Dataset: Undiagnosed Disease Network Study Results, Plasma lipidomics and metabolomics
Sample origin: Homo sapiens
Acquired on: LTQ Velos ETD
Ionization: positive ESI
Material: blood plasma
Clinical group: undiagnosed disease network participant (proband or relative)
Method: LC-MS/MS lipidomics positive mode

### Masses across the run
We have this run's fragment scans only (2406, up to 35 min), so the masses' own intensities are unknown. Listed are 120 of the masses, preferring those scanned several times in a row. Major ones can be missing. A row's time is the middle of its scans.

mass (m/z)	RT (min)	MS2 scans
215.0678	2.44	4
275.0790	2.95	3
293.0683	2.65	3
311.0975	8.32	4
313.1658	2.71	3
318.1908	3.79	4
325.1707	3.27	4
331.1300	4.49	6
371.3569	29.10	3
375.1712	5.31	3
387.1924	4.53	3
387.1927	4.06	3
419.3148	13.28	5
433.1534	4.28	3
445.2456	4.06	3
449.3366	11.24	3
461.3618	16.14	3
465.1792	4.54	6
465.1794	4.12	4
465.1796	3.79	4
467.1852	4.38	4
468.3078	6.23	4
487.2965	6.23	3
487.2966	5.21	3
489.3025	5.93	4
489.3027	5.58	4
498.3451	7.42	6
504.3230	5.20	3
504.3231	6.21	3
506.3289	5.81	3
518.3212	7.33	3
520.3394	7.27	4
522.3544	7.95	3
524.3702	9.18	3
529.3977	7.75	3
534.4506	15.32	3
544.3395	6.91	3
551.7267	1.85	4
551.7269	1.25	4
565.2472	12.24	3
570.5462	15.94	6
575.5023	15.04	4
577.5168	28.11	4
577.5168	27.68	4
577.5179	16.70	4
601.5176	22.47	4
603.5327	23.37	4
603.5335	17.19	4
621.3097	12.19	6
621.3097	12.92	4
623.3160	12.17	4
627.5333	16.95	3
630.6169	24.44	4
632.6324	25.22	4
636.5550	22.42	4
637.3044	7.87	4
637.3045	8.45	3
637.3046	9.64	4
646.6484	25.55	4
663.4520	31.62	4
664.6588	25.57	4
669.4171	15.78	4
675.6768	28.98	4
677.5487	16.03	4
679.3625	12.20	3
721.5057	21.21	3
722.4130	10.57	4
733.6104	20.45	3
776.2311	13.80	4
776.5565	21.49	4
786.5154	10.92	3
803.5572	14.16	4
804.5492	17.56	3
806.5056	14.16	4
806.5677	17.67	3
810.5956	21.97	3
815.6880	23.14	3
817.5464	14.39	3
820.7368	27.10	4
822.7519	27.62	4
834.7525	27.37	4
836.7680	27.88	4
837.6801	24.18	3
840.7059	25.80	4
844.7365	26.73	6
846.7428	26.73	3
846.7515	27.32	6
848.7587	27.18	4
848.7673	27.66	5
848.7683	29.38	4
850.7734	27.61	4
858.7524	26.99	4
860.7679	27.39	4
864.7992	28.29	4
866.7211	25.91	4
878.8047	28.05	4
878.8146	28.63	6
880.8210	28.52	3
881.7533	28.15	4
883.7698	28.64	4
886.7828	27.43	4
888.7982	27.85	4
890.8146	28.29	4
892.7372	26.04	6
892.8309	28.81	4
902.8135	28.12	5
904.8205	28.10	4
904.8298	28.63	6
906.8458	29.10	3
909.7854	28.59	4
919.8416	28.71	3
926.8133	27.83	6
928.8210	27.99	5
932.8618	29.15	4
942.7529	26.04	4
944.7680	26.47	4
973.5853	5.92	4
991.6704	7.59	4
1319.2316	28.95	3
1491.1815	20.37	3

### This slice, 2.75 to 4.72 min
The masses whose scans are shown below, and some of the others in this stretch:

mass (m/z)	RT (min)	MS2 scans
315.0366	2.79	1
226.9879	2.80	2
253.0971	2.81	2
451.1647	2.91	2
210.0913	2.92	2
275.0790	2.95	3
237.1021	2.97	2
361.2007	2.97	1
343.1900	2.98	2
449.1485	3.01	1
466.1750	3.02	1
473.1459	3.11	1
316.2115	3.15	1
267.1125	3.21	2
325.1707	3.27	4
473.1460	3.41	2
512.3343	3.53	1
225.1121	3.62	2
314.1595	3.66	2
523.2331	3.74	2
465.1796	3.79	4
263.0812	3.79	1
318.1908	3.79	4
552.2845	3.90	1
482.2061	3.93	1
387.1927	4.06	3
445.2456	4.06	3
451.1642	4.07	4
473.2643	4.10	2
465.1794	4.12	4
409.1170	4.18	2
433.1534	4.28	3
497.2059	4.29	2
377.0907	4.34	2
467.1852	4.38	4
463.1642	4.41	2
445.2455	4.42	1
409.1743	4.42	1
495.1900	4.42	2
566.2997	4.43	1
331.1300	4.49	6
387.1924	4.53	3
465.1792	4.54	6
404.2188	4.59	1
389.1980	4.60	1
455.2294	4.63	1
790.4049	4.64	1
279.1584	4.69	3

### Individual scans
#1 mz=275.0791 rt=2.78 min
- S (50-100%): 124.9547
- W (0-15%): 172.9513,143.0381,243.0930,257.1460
The ion is C15H12N2NaO2+. This ion alone may not settle the call. Some main peaks are unassigned, so the spectrum may be mixed.

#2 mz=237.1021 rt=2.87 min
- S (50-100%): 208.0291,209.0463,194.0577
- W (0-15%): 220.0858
Tentative composition C15H13N2O+. This ion alone may not settle the call. Some main peaks are unassigned, so the spectrum may be mixed.

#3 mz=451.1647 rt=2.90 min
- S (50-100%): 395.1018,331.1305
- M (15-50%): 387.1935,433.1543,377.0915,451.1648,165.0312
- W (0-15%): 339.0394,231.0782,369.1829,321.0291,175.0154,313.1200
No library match. Candidate ion formulas, none certain: C19H33O8P2+ 0.14. Precursor loses H2O to 433.1543, C4H8 to 395.1018.

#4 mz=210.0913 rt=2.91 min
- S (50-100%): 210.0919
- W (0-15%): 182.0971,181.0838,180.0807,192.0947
Assigned ions: 182.0971 C13H12N+, 180.0807 C13H10N+. C14H12NO+; most likely C14H11NO as [M+H]+. No structure assigned.

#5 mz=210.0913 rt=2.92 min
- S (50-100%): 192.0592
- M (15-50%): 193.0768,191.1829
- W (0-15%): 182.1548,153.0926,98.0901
The ion is C14H12NO+. A better scan would help confirm this. Some main peaks are unassigned, so the spectrum may be mixed.

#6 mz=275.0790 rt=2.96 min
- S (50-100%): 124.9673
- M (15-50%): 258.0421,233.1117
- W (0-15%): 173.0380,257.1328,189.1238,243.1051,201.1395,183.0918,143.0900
The ion is C15H12N2NaO2+. This ion alone may not settle the call. Some main peaks are unassigned, so the spectrum may be mixed.

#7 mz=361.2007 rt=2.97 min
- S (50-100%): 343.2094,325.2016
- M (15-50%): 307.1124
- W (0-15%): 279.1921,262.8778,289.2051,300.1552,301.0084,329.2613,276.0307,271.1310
Tentative composition C21H29O5+. This ion alone may not settle the call. Some main peaks are unassigned, so the spectrum may be mixed.

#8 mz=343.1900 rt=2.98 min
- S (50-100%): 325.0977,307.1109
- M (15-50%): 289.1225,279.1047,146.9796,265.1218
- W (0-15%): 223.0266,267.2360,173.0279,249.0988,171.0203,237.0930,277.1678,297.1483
The ion is C21H27O4+. A better scan would help confirm this. Some main peaks are unassigned, so the spectrum may be mixed.

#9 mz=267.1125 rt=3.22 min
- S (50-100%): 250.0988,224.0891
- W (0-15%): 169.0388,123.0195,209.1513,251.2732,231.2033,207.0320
The ion is C16H15N2O2+. A better scan would help confirm this. Some main peaks are unassigned, so the spectrum may be mixed.

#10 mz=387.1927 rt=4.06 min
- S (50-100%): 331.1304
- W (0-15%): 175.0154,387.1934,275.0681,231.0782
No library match. Candidate ion formulas, none certain: C19H32O6P+ 0.21. Precursor loses C4H8 to 331.1304.

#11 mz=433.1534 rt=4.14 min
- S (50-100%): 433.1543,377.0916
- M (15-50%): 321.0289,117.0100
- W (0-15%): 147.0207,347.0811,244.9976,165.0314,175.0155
Tentative composition C19H31O7P2+.
Structure candidates for C19H30O7P2 [M+H]+, most likely first:
CC(C)(C)c1ccc(OP2(=O)OCC3(COP(=O)(O)C3)CO2)c(C(C)(C)C)c1 (in silico) 16%
something else 84%

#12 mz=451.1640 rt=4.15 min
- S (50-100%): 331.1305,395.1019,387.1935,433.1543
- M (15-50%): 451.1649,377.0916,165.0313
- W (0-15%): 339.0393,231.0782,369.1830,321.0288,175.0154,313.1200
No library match. Candidate ion formulas, none certain: C19H33O8P2+ 0.49. Precursor loses H2O to 433.1543, C4H8 to 395.1019.

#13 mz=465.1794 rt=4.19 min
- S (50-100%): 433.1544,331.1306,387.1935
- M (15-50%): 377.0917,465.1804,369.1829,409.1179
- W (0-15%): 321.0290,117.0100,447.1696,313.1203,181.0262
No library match. Candidate ion formulas, none certain: C20H35O8P2+ 0.58. Top candidate: [M+H]+ of C20H34O8P2. Assuming C20H35O8P2+: assigned ions: 433.1544 C19H31O7P2+, 409.1179 C16H27O8P2+, 377.0917 C15H23O7P2+, 369.1829 C19H30O5P+. Precursor loses CH4O to 433.1544, C4H8 to 409.1179.

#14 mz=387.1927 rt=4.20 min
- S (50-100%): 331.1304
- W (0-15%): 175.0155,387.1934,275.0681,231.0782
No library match. Candidate ion formulas, none certain: C19H32O6P+ 0.22. Precursor loses C4H8 to 331.1304.

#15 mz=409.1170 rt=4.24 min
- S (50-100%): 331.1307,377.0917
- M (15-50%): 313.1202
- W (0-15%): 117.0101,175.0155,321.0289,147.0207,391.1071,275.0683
Reads as metal adduct ion.

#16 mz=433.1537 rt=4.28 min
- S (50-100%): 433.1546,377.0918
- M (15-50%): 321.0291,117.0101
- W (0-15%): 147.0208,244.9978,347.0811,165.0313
Tentative composition C19H31O7P2+.
Structure candidates for C19H30O7P2 [M+H]+, most likely first:
CC(C)(C)c1ccc(OP2(=O)OCC3(COP(=O)(O)C3)CO2)c(C(C)(C)C)c1 (in silico) 16%
something else 84%

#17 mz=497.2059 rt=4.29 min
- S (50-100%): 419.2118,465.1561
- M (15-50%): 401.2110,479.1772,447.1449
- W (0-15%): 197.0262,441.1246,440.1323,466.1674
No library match. Candidate ion formulas, none certain: C30H29N2O5+ 0.41.

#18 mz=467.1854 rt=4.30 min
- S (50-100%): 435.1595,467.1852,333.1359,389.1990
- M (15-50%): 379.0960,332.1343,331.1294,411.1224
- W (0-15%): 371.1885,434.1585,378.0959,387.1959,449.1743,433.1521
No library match. Formula: undetermined. Precursor loses CH4O to 435.1595, C4H8 to 411.1224.

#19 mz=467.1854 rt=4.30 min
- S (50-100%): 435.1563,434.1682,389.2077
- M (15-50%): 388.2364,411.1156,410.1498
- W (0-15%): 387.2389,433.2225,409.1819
Tentative composition C23H27N6O3S+.

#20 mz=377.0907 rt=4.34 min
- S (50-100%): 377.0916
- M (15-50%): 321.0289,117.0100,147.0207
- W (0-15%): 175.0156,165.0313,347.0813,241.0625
Probably not a sample metabolite as such: calcium adduct ion, CaC17H21O7+.

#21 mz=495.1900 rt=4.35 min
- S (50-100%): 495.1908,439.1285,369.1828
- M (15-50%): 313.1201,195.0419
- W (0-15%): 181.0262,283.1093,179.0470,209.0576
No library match. Candidate ion formulas, none certain: C21H37O9P2+ 0.83. Top candidate: [M+H]+ of C21H36O9P2. Precursor loses C4H8 to 439.1285.

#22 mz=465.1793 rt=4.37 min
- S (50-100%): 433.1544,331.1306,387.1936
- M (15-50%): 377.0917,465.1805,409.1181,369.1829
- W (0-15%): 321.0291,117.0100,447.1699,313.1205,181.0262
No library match. Candidate ion formulas, none certain: C20H35O8P2+ 0.60. Top candidate: [M+H]+ of C20H34O8P2. Precursor loses CH4O to 433.1544, C4H8 to 409.1181.

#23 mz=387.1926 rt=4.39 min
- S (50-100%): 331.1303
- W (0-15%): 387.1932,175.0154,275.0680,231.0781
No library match. Candidate ion formulas, none certain: C19H32O6P+ 0.39. Precursor loses C4H8 to 331.1303.

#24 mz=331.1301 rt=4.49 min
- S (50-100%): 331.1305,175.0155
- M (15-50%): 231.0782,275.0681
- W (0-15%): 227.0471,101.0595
Assigned product ions: 275.0681 C11H16O6P+, 231.0782 C10H16O4P+, 227.0471 C10H12O4P+, 175.0155 C6H8O4P+, 101.0595 C5H9O2+. Tentative composition C15H24O6P+.
Structure candidates for C15H23O6P [M+H]+, most likely first:
CCCCOP(=O)(OCC1(CO)COC1)Oc1ccccc1 (in silico) 15%
something else 85%

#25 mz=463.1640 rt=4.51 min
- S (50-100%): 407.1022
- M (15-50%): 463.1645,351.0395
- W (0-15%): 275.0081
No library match. Candidate ion formulas, none certain: C29H23N2O4+ 0.27. Precursor loses C4H8 to 407.1022.

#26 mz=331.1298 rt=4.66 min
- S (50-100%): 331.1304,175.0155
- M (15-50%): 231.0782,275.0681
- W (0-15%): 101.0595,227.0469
Tentative composition C15H24O6P+.
Structure candidates for C15H23O6P [M+H]+, most likely first:
CCCCOP(=O)(OCC1(CO)COC1)Oc1ccccc1 (in silico) 15%
something else 85%

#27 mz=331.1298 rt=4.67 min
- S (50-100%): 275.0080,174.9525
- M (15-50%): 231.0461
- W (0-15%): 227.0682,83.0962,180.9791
Tentative composition C18H15N6O+. May be an in-source fragment. Some main peaks are unassigned, so the spectrum may be mixed.

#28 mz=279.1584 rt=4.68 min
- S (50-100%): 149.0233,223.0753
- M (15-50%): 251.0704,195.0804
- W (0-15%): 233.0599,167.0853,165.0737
C16H23O4+; most likely C16H22O4 as [M+H]+. No structure assigned.

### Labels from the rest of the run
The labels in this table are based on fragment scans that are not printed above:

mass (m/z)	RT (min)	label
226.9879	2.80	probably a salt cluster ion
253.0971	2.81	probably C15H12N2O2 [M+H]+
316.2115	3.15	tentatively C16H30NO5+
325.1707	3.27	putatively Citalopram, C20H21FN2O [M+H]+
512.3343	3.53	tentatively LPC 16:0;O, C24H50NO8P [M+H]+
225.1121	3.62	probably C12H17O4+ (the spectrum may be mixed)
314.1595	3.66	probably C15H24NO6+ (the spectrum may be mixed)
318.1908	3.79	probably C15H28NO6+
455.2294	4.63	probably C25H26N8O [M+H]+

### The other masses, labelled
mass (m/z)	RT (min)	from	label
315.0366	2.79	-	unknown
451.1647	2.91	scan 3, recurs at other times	unknown (perhaps background, or a peak's tail)
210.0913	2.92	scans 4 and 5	probably C14H11NO [M+H]+
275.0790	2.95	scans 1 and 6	probably C15H12N2NaO2+ (the spectrum may be mixed)
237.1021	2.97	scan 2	tentatively C15H13N2O+ (the spectrum may be mixed)
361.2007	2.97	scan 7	tentatively C21H29O5+ (the spectrum may be mixed)
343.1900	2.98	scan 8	probably C21H27O4+ (the spectrum may be mixed)
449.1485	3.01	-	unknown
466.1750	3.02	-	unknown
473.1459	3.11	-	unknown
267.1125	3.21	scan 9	probably C16H15N2O2+ (the spectrum may be mixed)
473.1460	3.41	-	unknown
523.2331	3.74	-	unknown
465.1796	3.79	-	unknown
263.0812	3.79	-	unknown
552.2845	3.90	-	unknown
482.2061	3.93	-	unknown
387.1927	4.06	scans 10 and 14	unknown
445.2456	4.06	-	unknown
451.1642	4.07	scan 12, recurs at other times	unknown (perhaps background, or a peak's tail)
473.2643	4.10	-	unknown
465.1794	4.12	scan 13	unknown
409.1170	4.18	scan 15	probably a metal adduct ion
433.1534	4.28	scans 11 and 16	tentatively C19H31O7P2+
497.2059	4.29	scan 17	unknown
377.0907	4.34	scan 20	probably a calcium adduct ion
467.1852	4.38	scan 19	tentatively C23H27N6O3S+
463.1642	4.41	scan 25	unknown
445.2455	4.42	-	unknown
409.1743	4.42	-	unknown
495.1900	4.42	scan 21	unknown
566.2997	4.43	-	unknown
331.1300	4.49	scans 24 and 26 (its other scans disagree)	tentatively C15H24O6P+
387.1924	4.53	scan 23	unknown
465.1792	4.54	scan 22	unknown
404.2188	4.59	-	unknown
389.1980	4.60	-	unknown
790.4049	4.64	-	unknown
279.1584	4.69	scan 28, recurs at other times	probably C16H22O4 [M+H]+ (perhaps background, or a peak's tail)